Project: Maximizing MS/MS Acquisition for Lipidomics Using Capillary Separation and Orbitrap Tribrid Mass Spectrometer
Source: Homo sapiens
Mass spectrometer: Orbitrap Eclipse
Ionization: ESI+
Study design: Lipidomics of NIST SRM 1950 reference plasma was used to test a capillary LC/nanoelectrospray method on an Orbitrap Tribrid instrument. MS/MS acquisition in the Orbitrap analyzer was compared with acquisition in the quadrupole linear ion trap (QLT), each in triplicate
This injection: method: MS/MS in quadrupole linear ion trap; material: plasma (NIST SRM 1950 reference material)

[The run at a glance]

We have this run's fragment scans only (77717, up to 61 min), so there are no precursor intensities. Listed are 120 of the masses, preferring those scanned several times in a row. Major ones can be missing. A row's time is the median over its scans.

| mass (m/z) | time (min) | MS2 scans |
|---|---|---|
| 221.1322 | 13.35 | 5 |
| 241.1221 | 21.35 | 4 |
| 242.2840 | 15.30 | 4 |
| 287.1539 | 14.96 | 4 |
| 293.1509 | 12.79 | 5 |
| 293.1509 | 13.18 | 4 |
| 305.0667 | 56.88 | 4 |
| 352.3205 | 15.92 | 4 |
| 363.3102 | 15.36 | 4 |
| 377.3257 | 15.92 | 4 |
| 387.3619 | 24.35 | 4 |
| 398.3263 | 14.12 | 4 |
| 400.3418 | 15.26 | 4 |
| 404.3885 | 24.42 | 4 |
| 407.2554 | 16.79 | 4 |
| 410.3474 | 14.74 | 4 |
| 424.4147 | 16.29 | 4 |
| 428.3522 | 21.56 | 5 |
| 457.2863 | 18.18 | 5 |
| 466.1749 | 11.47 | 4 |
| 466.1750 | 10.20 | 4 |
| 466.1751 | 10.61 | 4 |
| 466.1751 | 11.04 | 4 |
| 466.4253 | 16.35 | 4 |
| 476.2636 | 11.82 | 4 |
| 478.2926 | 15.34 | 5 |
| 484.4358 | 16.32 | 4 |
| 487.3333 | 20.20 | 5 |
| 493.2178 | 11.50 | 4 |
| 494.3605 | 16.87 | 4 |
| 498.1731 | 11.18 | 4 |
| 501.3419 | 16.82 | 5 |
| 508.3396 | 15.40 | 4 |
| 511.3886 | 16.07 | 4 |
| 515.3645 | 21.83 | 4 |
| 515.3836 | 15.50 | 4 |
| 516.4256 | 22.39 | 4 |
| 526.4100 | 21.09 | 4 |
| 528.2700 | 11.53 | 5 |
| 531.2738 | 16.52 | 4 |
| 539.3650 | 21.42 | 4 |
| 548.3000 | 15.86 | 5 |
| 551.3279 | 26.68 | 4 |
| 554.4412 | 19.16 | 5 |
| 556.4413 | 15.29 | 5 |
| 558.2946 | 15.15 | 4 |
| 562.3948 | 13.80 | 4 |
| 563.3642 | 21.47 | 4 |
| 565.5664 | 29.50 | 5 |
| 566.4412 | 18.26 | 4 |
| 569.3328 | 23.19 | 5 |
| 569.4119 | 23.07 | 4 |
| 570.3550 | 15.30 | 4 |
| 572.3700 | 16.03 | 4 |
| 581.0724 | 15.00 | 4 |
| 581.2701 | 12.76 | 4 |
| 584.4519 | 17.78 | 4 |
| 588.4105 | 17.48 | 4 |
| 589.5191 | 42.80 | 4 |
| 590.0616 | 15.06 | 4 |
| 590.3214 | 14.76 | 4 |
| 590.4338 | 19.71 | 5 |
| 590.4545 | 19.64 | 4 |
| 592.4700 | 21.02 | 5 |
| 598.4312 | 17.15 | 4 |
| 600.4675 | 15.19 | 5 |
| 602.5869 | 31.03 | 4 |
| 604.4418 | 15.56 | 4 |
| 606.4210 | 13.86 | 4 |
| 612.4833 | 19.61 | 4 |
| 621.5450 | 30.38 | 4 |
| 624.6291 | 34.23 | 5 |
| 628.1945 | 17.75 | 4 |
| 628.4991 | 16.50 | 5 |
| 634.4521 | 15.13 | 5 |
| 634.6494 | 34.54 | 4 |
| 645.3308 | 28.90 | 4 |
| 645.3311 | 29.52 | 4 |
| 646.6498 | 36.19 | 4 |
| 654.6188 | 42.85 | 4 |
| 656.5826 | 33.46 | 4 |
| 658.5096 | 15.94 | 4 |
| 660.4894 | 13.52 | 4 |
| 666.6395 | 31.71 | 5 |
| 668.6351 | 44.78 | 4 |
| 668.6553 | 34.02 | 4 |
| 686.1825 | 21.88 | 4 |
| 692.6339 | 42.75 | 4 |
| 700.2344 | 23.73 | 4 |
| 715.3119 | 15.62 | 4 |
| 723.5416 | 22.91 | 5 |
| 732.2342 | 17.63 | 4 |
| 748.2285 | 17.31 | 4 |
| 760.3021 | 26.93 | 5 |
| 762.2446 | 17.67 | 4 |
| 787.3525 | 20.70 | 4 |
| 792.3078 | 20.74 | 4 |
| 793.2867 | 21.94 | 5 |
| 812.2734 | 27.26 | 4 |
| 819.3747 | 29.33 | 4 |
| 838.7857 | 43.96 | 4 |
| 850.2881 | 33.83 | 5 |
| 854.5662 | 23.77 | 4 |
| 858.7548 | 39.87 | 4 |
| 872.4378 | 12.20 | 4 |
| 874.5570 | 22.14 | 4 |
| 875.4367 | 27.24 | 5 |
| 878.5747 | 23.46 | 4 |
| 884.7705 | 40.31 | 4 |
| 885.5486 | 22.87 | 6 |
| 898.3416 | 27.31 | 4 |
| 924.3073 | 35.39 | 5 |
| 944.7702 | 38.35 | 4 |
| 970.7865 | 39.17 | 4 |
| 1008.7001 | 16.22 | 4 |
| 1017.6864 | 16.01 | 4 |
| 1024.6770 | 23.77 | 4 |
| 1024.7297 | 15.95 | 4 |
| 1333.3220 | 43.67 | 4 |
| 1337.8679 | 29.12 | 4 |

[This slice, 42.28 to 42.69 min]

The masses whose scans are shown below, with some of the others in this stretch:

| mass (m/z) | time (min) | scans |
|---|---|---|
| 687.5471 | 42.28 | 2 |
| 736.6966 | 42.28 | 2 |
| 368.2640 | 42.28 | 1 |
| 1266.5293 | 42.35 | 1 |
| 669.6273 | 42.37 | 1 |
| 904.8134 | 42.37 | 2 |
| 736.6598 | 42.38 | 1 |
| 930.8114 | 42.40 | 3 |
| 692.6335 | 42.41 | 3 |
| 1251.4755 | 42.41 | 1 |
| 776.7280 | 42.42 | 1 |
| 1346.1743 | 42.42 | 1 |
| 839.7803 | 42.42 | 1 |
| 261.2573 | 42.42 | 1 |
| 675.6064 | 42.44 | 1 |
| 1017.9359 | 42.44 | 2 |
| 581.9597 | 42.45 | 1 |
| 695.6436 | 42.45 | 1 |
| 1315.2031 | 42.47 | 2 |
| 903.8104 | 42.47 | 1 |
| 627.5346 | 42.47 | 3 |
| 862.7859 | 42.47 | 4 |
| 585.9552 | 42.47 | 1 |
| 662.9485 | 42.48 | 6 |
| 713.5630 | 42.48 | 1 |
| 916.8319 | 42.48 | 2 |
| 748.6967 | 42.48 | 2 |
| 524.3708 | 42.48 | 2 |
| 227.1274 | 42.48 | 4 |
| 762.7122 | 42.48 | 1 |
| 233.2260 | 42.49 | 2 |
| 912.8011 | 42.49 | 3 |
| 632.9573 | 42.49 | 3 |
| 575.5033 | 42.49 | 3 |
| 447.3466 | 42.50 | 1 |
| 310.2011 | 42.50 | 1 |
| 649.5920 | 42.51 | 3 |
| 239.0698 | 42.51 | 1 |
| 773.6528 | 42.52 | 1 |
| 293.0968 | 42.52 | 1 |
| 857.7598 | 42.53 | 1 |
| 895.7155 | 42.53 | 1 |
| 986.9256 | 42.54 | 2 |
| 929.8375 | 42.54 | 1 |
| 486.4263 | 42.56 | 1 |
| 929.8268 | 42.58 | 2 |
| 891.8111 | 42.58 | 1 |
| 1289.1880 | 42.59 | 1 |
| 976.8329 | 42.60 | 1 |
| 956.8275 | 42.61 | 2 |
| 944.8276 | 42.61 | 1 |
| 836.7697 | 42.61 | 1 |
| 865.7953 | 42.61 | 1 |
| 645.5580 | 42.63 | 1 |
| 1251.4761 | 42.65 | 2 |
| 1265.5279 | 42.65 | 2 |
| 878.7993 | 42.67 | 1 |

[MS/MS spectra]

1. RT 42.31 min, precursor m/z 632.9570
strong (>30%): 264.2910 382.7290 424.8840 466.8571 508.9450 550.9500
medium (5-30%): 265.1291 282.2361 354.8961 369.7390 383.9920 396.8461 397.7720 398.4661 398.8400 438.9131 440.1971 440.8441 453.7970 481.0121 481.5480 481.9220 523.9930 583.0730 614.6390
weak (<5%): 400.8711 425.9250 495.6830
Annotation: Likely inorganic or metal-containing ion.

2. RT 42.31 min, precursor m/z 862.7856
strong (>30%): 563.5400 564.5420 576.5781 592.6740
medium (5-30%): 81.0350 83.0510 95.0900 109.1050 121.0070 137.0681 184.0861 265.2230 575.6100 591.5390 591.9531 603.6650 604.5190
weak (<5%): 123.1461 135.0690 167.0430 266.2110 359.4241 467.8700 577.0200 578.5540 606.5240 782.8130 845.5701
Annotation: Peaks explained: 592.6740 C41H86N+, 575.6100 C40H79O+, 563.5400 C37H71O3+. Tentative composition C54H104NO6+.

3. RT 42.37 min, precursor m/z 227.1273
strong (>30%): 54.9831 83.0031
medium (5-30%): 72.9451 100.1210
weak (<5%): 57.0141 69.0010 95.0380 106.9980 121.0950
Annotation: Tentative composition C12H19O4+. A better scan would help confirm this. Some main peaks are unassigned, so the spectrum may be mixed.

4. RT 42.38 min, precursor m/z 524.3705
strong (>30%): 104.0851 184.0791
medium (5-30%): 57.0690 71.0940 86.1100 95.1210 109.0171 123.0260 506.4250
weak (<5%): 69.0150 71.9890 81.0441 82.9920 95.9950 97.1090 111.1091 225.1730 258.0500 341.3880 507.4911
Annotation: Tentative composition C26H55NO7P+. A better scan would help confirm this. Some main peaks are unassigned, so the spectrum may be mixed.

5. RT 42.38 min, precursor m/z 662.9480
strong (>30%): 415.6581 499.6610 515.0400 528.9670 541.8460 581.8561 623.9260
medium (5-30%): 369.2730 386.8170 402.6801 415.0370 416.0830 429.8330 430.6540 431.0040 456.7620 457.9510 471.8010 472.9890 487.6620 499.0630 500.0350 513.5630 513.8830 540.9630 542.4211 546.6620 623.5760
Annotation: Likely inorganic or metal-containing ion.

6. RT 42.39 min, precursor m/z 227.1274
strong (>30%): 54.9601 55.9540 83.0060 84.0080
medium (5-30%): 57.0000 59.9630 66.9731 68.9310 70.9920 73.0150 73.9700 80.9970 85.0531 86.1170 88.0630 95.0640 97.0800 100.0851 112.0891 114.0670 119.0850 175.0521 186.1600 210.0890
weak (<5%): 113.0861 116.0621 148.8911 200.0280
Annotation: Tentative composition C12H19O4+. A better scan would help confirm this. Some main peaks are unassigned, so the spectrum may be mixed.

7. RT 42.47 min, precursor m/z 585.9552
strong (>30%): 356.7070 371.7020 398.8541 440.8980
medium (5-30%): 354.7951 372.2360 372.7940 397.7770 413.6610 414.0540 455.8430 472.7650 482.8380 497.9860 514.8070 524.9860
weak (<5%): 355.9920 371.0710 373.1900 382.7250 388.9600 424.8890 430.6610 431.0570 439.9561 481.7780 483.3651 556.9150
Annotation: Likely inorganic or metal-containing ion.

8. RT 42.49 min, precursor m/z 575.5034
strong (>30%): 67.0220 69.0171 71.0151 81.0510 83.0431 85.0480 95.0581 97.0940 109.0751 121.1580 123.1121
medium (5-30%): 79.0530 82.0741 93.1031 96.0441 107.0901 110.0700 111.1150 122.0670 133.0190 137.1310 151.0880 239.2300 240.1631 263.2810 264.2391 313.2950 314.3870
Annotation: The ion is C37H67O4+. A better scan would help confirm this. Some main peaks are unassigned, so the spectrum may be mixed.

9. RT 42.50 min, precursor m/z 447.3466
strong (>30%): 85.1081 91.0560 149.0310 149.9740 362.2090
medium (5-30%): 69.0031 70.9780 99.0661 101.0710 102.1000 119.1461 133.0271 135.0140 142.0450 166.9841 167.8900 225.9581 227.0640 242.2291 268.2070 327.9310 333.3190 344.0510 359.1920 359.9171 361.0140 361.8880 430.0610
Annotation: Tentative composition C28H47O4+. Some main peaks are unassigned, so the spectrum may be mixed.

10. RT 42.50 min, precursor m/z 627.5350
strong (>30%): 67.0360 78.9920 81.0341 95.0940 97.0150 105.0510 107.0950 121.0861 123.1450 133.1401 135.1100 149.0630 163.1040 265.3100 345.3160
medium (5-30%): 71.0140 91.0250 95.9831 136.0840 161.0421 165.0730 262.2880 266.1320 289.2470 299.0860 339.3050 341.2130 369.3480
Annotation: Tentative composition C41H71O4+. Some main peaks are unassigned, so the spectrum may be mixed.

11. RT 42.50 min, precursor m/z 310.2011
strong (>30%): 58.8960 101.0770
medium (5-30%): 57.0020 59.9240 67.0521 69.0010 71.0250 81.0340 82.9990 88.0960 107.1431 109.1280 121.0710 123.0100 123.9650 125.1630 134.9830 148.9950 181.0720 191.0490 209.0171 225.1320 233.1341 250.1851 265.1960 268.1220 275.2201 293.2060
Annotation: Tentative composition C17H28NO4+. Some main peaks are unassigned, so the spectrum may be mixed.

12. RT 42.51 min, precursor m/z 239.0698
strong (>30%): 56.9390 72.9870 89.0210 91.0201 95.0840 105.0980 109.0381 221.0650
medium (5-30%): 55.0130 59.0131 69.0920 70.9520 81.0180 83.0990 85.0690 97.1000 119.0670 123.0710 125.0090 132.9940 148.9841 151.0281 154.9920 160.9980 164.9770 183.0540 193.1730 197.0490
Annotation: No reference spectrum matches. Formula: undetermined.

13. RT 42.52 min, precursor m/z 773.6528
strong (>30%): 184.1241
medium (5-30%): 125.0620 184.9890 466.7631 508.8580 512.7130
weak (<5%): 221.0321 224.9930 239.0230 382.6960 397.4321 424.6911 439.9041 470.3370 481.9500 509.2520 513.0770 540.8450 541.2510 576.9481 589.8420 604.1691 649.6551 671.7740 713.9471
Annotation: Tentative composition C44H90N2O6P+.

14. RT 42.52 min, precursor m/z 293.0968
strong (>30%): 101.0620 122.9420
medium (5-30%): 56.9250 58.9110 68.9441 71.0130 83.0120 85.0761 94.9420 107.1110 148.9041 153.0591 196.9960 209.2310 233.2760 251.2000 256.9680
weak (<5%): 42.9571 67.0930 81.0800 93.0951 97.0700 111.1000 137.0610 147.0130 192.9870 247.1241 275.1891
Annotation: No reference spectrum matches. Formula: undetermined.

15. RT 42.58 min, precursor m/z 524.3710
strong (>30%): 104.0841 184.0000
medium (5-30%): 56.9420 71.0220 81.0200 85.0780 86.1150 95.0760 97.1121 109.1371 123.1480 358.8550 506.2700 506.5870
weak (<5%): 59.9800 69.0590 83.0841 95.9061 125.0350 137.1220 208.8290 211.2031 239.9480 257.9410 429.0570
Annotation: Assigned product ions: 184.0000 C3H7NO6P+, 125.0350 C3H10O3P+. Tentative composition C26H55NO7P+. Class: Glycerophospholipids.

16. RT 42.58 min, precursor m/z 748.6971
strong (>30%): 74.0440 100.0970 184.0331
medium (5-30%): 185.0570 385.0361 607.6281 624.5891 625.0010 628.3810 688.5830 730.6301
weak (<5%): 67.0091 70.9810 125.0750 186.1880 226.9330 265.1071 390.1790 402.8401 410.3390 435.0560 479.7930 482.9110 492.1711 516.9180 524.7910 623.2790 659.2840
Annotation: Tentative composition C51H90NO2+. Some main peaks are unassigned, so the spectrum may be mixed.

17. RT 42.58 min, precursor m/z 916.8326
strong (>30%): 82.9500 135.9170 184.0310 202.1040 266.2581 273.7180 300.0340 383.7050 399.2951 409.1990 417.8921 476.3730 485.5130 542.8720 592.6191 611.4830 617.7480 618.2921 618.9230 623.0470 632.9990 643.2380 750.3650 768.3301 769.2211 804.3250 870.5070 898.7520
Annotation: Tentative composition C58H110NO6+. Some main peaks are unassigned, so the spectrum may be mixed.

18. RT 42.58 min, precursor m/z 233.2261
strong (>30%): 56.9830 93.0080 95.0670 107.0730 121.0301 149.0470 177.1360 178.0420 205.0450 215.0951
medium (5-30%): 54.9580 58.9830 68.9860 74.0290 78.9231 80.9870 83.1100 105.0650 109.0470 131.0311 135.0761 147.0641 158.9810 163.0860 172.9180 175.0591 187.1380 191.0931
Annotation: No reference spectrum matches. Formula: undetermined.

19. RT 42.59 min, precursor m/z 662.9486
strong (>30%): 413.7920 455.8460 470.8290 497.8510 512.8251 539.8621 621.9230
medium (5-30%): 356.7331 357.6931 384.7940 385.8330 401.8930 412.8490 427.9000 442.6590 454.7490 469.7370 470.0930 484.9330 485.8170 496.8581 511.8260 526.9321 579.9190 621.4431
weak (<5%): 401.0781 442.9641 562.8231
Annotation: Likely inorganic or metal-containing ion.

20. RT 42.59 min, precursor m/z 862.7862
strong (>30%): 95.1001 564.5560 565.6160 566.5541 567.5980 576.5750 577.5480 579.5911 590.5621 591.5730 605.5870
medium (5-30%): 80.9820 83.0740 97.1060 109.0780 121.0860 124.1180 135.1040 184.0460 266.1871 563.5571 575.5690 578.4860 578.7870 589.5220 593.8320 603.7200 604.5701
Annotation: Tentative composition C54H104NO6+.

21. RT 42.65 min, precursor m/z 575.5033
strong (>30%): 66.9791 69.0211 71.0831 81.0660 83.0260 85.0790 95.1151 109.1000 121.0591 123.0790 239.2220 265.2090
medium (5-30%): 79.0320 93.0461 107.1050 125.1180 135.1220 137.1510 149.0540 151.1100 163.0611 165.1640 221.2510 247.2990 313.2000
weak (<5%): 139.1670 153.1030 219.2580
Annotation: The ion is C37H67O4+. A better scan would help confirm this. Some main peaks are unassigned, so the spectrum may be mixed.

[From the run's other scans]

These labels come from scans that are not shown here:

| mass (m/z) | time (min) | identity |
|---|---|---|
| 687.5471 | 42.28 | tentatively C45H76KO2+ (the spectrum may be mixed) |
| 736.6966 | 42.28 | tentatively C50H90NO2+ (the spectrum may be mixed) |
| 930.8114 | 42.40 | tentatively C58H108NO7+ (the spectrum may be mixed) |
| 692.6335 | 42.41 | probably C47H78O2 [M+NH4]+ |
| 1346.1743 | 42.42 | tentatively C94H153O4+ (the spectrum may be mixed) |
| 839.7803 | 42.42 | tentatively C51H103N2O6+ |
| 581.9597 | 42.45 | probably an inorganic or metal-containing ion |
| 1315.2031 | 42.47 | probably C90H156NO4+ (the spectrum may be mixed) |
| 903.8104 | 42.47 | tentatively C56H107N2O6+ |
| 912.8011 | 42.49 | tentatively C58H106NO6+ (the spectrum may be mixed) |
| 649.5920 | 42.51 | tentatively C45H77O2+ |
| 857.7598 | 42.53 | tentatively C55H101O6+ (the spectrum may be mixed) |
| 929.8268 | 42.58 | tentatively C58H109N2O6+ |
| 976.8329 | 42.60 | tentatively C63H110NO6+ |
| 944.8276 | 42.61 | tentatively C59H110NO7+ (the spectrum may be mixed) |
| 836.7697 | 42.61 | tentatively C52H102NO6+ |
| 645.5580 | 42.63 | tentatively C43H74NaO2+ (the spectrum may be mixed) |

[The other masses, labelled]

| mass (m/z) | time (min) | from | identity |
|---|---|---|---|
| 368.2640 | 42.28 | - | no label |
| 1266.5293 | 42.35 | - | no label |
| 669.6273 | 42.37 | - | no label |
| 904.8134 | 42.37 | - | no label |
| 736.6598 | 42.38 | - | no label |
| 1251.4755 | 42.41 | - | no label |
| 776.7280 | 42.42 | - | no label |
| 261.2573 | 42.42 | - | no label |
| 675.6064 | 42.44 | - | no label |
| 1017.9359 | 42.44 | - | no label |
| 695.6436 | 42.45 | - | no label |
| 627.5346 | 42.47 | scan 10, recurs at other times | tentatively C41H71O4+ (the spectrum may be mixed) (perhaps background, or a peak's tail) |
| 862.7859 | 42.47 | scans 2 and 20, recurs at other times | tentatively C54H104NO6+ (perhaps background, or a peak's tail) |
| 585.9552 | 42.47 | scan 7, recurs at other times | probably an inorganic or metal-containing ion (perhaps background, or a peak's tail) |
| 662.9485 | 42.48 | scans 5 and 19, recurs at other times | probably an inorganic or metal-containing ion (perhaps background, or a peak's tail) |
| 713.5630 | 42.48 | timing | probably [M+K]+ of the molecule that gives 692.6335 (C47H78O2) |
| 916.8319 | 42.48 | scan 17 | tentatively C58H110NO6+ (the spectrum may be mixed) |
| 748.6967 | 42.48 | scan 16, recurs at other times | tentatively C51H90NO2+ (the spectrum may be mixed) (perhaps background, or a peak's tail) |
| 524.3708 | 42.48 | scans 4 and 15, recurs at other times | tentatively C26H55NO7P+ (the spectrum may be mixed) (perhaps background, or a peak's tail) |
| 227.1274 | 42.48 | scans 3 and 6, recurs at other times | tentatively C12H19O4+ (the spectrum may be mixed) (perhaps background, or a peak's tail) |
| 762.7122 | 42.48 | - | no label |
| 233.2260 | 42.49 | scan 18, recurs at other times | no label (perhaps background, or a peak's tail) |
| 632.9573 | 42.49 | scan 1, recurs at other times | probably an inorganic or metal-containing ion (perhaps background, or a peak's tail) |
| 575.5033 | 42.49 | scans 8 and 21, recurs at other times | probably C37H67O4+ (the spectrum may be mixed) (perhaps background, or a peak's tail) |
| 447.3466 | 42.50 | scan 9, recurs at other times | tentatively C28H47O4+ (the spectrum may be mixed) (perhaps background, or a peak's tail) |
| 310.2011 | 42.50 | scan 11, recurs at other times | tentatively C17H28NO4+ (the spectrum may be mixed) (perhaps background, or a peak's tail) |
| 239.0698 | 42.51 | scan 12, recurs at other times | no label (perhaps background, or a peak's tail) |
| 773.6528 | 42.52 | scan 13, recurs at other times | tentatively C44H90N2O6P+ (perhaps background, or a peak's tail) |
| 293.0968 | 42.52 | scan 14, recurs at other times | no label (perhaps background, or a peak's tail) |
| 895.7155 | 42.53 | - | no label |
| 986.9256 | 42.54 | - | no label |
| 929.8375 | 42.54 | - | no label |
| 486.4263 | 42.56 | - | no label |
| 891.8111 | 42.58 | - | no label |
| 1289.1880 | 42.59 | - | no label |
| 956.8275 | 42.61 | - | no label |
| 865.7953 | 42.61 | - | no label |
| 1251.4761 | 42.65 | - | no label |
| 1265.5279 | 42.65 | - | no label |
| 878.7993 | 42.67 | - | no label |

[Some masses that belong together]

- At 42.41 min, 2 masses probably come from one molecule, C47H78O2: 692.6335 [M+NH4]+ and 713.5630 [M+K]+.